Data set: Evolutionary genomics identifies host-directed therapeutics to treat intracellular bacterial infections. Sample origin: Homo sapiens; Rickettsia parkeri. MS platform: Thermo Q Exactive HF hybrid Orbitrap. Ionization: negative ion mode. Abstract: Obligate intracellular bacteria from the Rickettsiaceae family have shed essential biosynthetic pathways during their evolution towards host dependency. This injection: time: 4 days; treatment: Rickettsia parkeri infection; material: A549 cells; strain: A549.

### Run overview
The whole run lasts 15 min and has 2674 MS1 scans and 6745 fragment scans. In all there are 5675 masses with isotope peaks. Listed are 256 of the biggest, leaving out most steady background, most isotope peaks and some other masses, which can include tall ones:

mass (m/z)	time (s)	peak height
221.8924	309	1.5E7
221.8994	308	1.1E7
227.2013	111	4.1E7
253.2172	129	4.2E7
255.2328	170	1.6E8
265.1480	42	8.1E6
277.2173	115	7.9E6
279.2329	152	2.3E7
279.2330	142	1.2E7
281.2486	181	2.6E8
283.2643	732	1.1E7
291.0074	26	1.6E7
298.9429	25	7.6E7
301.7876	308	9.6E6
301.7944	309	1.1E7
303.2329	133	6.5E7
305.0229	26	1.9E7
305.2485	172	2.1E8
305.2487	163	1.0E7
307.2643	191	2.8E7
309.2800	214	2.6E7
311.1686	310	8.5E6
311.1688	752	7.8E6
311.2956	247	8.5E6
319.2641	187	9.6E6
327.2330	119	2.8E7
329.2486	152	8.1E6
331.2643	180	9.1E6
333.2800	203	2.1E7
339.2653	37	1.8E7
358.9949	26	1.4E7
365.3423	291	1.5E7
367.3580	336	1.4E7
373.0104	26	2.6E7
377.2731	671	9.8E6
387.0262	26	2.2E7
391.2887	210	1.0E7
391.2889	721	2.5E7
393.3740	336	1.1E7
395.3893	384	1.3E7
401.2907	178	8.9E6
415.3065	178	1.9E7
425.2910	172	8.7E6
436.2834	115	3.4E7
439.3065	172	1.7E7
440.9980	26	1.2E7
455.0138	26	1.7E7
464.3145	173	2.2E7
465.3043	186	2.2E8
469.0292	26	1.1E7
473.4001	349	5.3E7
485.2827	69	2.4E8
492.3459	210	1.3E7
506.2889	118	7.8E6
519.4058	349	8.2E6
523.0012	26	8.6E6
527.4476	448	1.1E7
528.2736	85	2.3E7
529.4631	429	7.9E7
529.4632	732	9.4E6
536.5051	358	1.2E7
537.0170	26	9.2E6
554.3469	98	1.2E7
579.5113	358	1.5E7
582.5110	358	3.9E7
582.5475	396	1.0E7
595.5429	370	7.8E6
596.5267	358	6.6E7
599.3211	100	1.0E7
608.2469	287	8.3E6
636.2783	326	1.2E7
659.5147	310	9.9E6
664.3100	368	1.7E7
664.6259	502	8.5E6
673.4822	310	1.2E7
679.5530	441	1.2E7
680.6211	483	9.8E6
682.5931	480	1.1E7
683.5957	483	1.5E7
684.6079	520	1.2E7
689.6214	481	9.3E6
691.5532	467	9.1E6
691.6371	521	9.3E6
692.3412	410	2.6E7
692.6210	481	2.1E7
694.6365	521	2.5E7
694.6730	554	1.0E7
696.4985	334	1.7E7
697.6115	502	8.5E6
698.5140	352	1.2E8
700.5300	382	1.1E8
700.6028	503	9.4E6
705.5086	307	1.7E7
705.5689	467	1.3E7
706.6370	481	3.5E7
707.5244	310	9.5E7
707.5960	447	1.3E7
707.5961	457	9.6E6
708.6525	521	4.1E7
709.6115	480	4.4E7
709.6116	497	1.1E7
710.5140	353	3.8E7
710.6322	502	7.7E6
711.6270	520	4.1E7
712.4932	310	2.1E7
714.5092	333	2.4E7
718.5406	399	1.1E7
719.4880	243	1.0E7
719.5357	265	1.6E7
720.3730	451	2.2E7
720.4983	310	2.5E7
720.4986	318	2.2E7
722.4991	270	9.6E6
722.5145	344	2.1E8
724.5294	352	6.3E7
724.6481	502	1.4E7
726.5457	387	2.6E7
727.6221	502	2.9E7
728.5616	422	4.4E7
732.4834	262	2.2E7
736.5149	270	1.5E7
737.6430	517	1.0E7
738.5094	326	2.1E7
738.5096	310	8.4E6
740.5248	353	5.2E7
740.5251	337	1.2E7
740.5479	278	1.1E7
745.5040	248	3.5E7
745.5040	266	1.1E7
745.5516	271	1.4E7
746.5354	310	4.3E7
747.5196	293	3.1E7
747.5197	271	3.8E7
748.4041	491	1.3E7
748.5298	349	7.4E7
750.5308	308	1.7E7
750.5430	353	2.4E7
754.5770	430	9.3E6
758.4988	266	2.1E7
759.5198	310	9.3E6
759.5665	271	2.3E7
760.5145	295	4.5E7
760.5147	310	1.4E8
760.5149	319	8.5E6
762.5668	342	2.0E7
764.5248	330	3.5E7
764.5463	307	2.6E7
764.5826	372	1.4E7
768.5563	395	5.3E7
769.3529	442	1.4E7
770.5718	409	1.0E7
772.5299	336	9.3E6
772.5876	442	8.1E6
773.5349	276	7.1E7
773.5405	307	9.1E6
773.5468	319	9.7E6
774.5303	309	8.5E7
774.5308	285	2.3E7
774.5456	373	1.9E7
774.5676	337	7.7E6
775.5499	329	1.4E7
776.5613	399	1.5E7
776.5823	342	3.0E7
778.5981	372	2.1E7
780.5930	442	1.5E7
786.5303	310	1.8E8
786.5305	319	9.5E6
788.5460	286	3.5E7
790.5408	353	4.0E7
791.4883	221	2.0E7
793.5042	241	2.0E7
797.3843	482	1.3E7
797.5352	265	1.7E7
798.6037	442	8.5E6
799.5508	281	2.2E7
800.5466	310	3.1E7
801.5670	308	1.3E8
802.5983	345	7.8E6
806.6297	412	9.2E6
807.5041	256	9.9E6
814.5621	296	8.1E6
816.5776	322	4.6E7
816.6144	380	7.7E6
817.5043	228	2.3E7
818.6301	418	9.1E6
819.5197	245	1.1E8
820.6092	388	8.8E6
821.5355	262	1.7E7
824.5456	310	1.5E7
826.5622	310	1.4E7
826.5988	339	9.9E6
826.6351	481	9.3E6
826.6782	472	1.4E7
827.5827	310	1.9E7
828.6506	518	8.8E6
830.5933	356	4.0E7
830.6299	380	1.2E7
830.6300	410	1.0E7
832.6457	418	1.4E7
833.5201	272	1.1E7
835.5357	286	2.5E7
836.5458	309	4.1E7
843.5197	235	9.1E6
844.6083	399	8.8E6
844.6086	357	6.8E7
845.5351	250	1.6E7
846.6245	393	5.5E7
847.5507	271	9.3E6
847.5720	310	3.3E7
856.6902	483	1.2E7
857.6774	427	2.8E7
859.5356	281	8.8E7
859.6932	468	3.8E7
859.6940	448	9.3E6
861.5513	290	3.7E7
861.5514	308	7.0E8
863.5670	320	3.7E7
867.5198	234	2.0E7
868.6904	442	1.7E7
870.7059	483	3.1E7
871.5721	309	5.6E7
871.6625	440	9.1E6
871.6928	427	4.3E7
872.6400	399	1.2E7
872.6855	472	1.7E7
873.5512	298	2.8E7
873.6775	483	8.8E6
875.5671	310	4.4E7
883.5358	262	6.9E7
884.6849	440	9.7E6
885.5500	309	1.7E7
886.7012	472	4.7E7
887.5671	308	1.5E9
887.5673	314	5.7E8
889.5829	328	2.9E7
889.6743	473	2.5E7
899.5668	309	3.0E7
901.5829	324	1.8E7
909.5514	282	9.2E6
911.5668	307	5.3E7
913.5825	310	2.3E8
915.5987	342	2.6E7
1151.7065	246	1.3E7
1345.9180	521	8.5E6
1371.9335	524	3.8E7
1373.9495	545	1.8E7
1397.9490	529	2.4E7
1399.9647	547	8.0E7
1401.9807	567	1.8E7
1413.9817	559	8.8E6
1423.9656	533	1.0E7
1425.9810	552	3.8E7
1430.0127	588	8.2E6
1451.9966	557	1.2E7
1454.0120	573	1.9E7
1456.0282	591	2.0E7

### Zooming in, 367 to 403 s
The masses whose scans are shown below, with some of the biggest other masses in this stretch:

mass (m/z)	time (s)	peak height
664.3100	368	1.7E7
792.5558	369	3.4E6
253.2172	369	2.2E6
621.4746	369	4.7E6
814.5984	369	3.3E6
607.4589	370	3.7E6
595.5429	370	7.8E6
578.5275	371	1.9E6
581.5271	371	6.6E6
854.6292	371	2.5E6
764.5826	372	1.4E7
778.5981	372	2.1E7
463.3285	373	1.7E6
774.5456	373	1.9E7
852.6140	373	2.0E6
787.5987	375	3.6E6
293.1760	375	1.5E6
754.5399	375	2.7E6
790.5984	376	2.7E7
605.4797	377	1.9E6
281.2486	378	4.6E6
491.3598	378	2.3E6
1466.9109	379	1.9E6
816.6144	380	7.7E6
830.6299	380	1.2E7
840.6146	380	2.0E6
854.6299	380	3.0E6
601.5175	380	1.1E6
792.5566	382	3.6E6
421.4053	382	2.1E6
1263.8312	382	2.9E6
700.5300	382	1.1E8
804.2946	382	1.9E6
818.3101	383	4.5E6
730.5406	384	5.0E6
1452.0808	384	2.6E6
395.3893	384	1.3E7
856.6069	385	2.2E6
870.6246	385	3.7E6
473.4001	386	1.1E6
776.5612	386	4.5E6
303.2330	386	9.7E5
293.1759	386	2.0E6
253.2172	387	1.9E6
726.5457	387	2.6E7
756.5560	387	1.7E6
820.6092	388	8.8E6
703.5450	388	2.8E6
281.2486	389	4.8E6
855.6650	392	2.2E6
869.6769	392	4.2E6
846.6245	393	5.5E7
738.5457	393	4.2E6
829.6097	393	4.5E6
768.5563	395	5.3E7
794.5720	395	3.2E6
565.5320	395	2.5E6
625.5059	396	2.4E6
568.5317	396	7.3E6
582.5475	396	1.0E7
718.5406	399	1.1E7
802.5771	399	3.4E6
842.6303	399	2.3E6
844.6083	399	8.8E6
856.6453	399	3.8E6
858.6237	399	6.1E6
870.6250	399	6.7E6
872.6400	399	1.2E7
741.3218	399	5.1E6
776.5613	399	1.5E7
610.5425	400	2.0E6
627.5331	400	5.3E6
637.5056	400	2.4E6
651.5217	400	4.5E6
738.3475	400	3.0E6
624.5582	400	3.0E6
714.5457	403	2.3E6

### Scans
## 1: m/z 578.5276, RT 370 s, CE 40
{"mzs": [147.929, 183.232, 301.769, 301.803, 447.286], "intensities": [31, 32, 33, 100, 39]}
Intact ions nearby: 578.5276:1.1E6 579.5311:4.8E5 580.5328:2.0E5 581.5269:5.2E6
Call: Reads as inorganic or metal-containing ion.

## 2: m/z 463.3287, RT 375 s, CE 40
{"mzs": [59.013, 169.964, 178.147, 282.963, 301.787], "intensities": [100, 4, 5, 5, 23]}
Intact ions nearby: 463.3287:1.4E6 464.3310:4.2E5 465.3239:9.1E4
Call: Tentative composition C24H47O8-. This scan alone may not settle the call.

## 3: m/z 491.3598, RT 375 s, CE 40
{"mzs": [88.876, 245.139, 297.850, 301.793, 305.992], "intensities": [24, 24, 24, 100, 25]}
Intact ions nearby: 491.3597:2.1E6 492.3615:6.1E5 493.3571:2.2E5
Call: Tentative composition C26H51O8-. Much of the strong signal is not assigned to this ion.

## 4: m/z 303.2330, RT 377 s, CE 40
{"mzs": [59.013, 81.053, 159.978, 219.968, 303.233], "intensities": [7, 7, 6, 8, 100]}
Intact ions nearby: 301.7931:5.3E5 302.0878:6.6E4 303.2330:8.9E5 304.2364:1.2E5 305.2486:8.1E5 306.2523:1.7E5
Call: Tentative composition C20H31O2-. This scan alone may not settle the call.

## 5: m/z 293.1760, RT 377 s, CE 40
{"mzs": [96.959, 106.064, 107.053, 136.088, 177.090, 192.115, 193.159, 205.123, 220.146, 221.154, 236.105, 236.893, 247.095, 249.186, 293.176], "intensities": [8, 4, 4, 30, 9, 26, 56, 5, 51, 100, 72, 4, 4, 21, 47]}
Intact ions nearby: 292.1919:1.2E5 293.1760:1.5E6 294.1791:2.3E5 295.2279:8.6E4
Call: Losses from the precursor: CO2 to 249.186.

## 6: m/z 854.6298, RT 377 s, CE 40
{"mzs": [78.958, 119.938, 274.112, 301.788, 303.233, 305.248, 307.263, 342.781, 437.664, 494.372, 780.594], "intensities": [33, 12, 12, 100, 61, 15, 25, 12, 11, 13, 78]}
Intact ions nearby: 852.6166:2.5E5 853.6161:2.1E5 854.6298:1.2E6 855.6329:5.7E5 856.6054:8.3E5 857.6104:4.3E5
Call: The ion is C48H89NO9P-.

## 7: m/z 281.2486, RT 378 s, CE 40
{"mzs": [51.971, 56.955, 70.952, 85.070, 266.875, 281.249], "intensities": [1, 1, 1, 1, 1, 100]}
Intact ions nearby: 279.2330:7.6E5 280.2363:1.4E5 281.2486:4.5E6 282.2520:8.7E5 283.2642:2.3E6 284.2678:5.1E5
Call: Tentative composition C18H33O2-. This scan alone may not settle the call.

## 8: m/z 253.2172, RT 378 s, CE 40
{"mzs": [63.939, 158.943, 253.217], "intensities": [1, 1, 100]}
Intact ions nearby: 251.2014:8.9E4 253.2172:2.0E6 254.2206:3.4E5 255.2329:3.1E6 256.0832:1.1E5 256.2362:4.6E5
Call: Tentative composition C16H29O2-. This scan alone may not settle the call.

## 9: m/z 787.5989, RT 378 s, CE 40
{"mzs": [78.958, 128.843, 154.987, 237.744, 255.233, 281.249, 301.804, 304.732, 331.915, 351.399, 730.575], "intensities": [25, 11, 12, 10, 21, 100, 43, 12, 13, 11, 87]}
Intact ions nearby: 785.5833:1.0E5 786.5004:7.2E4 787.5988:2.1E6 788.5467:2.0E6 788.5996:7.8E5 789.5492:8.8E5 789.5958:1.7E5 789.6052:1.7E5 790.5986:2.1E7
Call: A weak lead: SM 36:2;O2, C41H81N2O6P, [M+CH3COO]-.
Peak assignments:
- 78.958: O3P-
- 255.233: C16H31O2-
- 281.249: C18H33O2-
- 351.399: C25H51-
- 730.575: C41H81NO7P- (loss of C2H3NO)

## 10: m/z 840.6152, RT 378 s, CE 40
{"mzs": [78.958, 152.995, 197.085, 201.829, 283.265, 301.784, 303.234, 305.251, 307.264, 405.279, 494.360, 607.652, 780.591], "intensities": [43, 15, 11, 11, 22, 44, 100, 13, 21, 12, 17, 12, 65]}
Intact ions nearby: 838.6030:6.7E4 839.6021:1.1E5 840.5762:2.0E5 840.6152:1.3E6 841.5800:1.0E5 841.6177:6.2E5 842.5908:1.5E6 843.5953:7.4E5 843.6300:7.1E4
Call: A weak lead: PC O-38:4, C46H86NO7P, [M+HCOO]-.
Peak assignments:
- 152.995: C3H6O5P-
- 197.085: C13H11NO-•
- 303.234: C20H31O2-
- 307.264: C20H35O2-
- 405.279: C28H37O2-
- 494.360: C25H53NO6P-
- 780.591: C45H83NO7P- (loss of C2H4O2)

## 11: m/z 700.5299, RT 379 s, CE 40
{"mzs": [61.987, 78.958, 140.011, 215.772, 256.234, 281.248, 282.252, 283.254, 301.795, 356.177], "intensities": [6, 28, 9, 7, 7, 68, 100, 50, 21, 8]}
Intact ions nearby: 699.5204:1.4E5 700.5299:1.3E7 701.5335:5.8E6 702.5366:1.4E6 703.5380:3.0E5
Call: The ion is C39H75NO7P-.

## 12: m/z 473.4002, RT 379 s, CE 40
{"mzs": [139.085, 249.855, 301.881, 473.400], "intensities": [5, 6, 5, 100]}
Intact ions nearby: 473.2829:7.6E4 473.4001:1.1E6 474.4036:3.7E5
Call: Tentative composition C31H53O3-. This scan alone may not settle the call.

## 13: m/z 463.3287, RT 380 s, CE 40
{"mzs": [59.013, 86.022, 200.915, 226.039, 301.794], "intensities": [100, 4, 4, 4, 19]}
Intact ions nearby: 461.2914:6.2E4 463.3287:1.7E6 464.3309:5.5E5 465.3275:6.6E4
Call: Tentative composition C24H47O8-.

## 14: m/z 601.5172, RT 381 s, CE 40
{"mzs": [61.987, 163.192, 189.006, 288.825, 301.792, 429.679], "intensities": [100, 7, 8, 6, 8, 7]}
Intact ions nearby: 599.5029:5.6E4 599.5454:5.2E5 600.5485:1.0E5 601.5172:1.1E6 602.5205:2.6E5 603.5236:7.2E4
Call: Reads as inorganic or metal-containing ion.

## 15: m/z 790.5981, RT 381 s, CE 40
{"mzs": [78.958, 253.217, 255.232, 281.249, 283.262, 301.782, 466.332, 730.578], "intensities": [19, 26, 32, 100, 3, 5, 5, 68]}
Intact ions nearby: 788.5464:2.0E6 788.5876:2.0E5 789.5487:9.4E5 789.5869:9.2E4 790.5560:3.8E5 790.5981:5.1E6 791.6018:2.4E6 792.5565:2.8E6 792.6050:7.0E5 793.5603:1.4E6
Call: Probably PC O-34:1, C42H84NO7P, as [M+HCOO]-.
Peak assignments:
- 253.217: C16H29O2-
- 255.232: C16H31O2-
- 281.249: C18H33O2-

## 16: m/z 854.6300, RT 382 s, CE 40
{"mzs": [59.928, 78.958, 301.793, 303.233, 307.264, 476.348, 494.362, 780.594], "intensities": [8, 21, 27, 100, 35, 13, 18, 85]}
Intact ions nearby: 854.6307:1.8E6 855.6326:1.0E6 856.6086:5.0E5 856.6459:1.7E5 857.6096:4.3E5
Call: Comes out with scan 10, and the two masses fit one molecule, C46H86NO7P, as [M+HCOO]- there and [M+CH3COO]- here. A weak lead: PC O-38:4, C46H86NO7P, [M+CH3COO]-.
Peak assignments:
- 78.958: O3P-
- 303.233: C20H31O2-
- 307.264: C20H35O2-
- 494.362: C25H53NO6P-

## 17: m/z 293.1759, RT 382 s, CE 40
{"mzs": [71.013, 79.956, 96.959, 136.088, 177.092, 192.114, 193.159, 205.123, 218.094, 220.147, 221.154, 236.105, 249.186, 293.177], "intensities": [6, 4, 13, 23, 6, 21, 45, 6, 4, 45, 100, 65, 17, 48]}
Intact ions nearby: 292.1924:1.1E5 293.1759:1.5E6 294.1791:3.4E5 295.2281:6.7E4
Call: Losses from the precursor: CO2 to 249.186. Tentative formulas, best first: C17H25O4- 0.74. Assuming C17H25O4-: peaks explained: 249.186 C16H25O2-, 221.154 C14H21O2-, 205.123 C13H17O2-, 193.159 C13H21O-, 177.092 C11H13O2-. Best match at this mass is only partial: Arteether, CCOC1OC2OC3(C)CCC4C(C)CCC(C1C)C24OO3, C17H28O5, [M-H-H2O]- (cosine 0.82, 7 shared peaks).

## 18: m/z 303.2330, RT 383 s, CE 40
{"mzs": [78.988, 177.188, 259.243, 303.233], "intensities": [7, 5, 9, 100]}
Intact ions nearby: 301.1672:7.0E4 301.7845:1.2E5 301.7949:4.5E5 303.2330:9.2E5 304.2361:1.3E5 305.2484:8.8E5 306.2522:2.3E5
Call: The ion is C20H31O2-. This scan alone may not settle the call.

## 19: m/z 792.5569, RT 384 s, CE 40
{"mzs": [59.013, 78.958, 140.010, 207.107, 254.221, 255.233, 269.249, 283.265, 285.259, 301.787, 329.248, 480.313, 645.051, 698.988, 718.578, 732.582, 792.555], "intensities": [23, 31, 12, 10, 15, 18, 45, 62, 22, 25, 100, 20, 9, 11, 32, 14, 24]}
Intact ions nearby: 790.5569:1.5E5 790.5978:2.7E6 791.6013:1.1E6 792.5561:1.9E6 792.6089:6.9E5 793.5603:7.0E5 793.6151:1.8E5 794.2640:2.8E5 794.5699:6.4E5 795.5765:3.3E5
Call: C45H79NO8P-; most likely C45H80NO8P as [M-H]-. No structure assigned.
Peak assignments:
- 59.013: C2H3O2-
- 78.958: O3P-
- 255.233: C16H31O2-
- 269.249: C17H33O2-
- 283.265: C18H35O2-
- 285.259: C21H33-
- 329.248: C22H33O2-
- 792.555: C45H79NO8P- precursor

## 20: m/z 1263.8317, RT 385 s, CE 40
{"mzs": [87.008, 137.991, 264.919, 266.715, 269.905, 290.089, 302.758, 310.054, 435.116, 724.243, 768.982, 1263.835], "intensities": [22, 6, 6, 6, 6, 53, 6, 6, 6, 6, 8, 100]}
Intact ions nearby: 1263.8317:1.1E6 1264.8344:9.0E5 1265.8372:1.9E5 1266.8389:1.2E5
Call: The ion is C65H119N2O21-. This scan alone may not settle the call.

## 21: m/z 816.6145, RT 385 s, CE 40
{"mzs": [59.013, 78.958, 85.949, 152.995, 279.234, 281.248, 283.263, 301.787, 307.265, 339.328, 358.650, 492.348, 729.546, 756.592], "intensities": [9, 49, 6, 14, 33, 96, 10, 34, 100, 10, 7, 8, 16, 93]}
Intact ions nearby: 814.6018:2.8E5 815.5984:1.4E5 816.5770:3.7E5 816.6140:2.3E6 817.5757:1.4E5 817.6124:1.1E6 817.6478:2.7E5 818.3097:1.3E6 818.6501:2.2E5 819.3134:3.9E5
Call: Tentative composition C45H87NO9P-.
Peak assignments:
- 152.995: C3H6O5P-
- 281.248: C18H33O2-
- 283.263: C18H35O2-
- 307.265: C20H35O2-
- 729.546: C44H76NO5P-•
- 756.592: C43H83NO7P- (loss of C2H4O2)

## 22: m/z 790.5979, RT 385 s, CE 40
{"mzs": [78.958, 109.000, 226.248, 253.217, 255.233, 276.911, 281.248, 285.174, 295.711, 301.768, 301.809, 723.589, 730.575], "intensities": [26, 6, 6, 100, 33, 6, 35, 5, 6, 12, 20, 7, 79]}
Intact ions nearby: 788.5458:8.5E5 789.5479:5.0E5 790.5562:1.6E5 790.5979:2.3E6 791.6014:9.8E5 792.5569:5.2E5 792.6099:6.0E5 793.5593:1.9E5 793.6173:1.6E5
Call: Probably PC O-34:1, C42H84NO7P, as [M+HCOO]-.
Peak assignments:
- 253.217: C16H29O2-
- 255.233: C16H31O2-
- 281.248: C18H33O2-
- 723.589: C40H84O8P- (loss of C3HNO)
- 730.575: C41H81NO7P- (loss of C2H4O2)

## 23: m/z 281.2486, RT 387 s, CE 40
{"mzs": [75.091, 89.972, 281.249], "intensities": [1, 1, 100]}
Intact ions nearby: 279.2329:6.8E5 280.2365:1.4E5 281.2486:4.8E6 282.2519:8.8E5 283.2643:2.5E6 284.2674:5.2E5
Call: Tentative composition C18H33O2-. This scan alone may not settle the call.

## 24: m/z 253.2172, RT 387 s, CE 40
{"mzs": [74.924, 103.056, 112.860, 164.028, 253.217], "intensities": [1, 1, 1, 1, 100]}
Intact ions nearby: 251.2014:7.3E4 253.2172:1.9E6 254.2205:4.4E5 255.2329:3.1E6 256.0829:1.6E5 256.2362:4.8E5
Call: The ion is C16H29O2-. This scan alone may not settle the call.

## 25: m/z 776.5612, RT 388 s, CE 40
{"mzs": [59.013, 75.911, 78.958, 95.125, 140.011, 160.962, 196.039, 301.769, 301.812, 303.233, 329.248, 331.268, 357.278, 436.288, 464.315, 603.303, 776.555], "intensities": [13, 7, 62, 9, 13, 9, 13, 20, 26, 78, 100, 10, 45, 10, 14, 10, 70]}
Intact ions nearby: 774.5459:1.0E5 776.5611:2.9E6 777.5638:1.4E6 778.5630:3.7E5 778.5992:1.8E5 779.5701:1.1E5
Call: C45H79NO7P-; most likely C45H80NO7P as [M-H]-. No structure assigned. Likely class: Glycerophospholipids. This scan alone may not settle the call.
Peak assignments:
- 140.011: C2H7NO4P-
- 303.233: C20H31O2-
- 329.248: C22H33O2-
- 464.315: C23H47NO6P-
- 776.555: C45H79NO7P- precursor

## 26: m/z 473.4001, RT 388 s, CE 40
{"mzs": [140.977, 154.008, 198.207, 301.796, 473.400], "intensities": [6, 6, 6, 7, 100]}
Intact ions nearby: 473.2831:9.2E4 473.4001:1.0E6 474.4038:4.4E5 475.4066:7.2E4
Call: Tentative composition C31H53O3-. This scan alone may not settle the call.

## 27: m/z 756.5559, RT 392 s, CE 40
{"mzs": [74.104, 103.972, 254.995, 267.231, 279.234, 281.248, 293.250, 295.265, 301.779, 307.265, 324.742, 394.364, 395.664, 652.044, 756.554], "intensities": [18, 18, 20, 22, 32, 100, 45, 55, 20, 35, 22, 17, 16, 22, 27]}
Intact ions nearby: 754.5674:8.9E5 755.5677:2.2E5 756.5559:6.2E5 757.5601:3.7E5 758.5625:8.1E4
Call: C42H79NO8P-; most likely C42H80NO8P as [M-H]-. No structure assigned.

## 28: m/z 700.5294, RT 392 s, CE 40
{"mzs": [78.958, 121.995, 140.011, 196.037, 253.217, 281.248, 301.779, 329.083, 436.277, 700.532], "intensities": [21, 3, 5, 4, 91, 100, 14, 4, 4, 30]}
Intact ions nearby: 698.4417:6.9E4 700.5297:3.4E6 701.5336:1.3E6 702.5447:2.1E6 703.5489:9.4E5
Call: C39H75NO7P-; most likely C39H76NO7P as [M-H]-. No structure assigned. This scan alone may not settle the call.
Peak assignments:
- 140.011: C2H7NO4P-
- 196.037: C5H11NO5P-
- 253.217: C16H29O2-
- 281.248: C18H33O2-
- 700.532: C39H75NO7P- precursor

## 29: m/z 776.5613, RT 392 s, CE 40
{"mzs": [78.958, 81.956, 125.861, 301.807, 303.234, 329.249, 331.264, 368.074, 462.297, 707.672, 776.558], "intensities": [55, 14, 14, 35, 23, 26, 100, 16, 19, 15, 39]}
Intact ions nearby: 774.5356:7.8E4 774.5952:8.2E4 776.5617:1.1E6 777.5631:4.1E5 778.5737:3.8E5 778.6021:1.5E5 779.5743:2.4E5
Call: C45H79NO7P-; most likely C45H80NO7P as [M-H]-. No structure assigned.

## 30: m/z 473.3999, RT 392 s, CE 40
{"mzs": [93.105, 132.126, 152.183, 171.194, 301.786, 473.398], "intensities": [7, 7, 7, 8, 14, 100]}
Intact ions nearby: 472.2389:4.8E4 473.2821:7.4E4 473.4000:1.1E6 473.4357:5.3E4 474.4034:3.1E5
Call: Tentative composition C31H53O3-. This scan alone may not settle the call.

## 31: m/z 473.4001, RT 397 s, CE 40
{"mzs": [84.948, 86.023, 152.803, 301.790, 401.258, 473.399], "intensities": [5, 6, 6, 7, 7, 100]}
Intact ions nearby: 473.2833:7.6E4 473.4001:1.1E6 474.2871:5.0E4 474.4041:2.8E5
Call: Tentative composition C31H53O3-. This scan alone may not settle the call.

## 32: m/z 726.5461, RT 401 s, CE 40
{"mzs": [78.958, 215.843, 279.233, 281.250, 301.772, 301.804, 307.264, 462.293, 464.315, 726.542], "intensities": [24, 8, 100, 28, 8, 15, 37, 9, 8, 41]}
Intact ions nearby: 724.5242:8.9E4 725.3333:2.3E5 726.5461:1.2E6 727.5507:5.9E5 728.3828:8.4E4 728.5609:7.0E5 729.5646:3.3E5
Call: C41H77NO7P-; most likely C41H78NO7P as [M-H]-. No structure assigned. Likely class: Glycerophospholipids.
Peak assignments:
- 78.958: O3P-
- 279.233: C18H31O2-
- 307.264: C20H35O2-
- 464.315: C23H47NO6P-
- 726.542: C41H77NO7P- precursor

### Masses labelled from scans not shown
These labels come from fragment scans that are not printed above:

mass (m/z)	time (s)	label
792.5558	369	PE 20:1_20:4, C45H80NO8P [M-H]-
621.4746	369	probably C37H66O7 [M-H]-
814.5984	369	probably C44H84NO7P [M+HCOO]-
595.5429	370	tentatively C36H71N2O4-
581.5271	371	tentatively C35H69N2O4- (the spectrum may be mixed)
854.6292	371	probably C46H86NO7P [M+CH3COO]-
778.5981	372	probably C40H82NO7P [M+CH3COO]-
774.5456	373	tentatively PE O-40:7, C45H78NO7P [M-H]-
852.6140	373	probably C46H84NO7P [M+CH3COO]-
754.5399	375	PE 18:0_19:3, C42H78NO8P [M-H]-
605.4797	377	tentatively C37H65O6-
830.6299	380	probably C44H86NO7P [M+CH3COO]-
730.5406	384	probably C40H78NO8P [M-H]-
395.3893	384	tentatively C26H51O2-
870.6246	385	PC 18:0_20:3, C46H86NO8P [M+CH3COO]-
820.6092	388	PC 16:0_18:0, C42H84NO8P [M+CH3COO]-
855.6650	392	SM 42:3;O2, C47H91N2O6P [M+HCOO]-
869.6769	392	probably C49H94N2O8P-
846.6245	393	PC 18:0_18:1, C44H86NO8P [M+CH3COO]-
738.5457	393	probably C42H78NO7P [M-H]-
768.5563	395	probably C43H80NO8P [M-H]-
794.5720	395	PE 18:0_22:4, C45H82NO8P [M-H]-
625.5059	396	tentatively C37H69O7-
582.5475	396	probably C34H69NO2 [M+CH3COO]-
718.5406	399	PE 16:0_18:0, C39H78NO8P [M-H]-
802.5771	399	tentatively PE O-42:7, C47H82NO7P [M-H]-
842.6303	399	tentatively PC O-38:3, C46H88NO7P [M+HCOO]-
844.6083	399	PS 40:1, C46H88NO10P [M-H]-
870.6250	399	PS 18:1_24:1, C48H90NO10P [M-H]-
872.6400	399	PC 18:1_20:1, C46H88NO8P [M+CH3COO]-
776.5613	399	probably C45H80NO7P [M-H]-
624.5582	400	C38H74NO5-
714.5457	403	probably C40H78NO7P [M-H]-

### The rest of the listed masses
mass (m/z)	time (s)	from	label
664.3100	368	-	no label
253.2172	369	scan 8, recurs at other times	tentatively C16H29O2- (perhaps background, or a peak's tail)
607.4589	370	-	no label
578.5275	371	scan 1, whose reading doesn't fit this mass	no label
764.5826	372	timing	probably [M+HCOO]- of the molecule that gives 778.5981 (C40H82NO7P)
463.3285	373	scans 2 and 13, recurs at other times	tentatively C24H47O8- (perhaps background, or a peak's tail)
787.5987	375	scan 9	tentatively SM 36:2;O2, C41H81N2O6P [M+CH3COO]-
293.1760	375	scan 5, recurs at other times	no label (perhaps background, or a peak's tail)
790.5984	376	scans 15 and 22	likely PC O-34:1, C42H84NO7P [M+HCOO]-
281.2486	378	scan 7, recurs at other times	tentatively C18H33O2- (perhaps background, or a peak's tail)
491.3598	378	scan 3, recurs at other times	tentatively C26H51O8- (the spectrum may be mixed) (perhaps background, or a peak's tail)
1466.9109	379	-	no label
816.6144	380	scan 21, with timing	probably [M+HCOO]- of the molecule that gives 830.6299 (C44H86NO7P)
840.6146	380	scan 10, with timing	probably [M+HCOO]- of the molecule that gives 854.6299 (tentatively PC O-38:4)
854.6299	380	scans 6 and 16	tentatively PC O-38:4, C46H86NO7P [M+CH3COO]-
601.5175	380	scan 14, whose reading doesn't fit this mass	no label
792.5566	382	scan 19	probably C45H80NO8P [M-H]-
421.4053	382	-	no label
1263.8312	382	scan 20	probably C65H119N2O21-
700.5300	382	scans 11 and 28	probably C39H76NO7P [M-H]-
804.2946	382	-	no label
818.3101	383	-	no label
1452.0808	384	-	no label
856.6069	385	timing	probably [M+HCOO]- of the molecule that gives 870.6246 (PC 18:0_20:3)
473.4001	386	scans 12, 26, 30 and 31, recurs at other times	tentatively C31H53O3- (perhaps background, or a peak's tail)
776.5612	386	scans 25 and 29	probably C45H80NO7P [M-H]-
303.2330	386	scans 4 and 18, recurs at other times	tentatively C20H31O2- (perhaps background, or a peak's tail)
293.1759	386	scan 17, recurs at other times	no label (perhaps background, or a peak's tail)
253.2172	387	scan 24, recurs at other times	probably C16H29O2- (perhaps background, or a peak's tail)
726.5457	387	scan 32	probably C41H78NO7P [M-H]-
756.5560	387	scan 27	probably C42H80NO8P [M-H]-
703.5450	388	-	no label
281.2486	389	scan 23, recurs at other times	tentatively C18H33O2- (perhaps background, or a peak's tail)
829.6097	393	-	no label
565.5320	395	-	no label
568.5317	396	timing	probably [M+HCOO]- of the molecule that gives 582.5475 (C34H69NO2)
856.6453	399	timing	probably [M+CH3COO]- of the molecule that gives 842.6303 (tentatively PC O-38:3)
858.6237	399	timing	probably [M+HCOO]- of the molecule that gives 872.6400 (PC 18:1_20:1)
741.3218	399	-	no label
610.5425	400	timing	probably [M+HCOO]- of the molecule that gives 624.5582 (C36H71NO3)
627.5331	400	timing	probably [M+NO3]- of the molecule that gives 624.5582 (C36H71NO3)
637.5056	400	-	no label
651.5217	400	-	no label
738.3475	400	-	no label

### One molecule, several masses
- At 372 s, 2 masses probably come from one molecule, C40H82NO7P: 778.5981 [M+CH3COO]- and 764.5826 [M+HCOO]-.
- At 380 s, 2 masses probably come from one molecule, tentatively PC O-38:4 (C46H86NO7P): 854.6299 [M+CH3COO]- and 840.6146 [M+HCOO]-.
- At 380 s, 2 masses probably come from one molecule, C44H86NO7P: 830.6299 [M+CH3COO]- and 816.6144 [M+HCOO]-.
- At 385 s, 2 masses probably come from one molecule, PC 18:0_20:3 (C46H86NO8P): 870.6246 [M+CH3COO]- and 856.6069 [M+HCOO]-.
- At 396 s, 2 masses probably come from one molecule, C34H69NO2: 582.5475 [M+CH3COO]- and 568.5317 [M+HCOO]-.
- At 399 s, 2 masses probably come from one molecule, PC 18:1_20:1 (C46H88NO8P): 872.6400 [M+CH3COO]- and 858.6237 [M+HCOO]-.
- At 399 s, 2 masses probably come from one molecule, tentatively PC O-38:3 (C46H88NO7P): 842.6303 [M+HCOO]- and 856.6453 [M+CH3COO]-.
- At 400 s, 3 masses probably come from one molecule, C36H71NO3: 624.5582 [M+CH3COO]-, 610.5425 [M+HCOO]- and 627.5331 [M+NO3]-.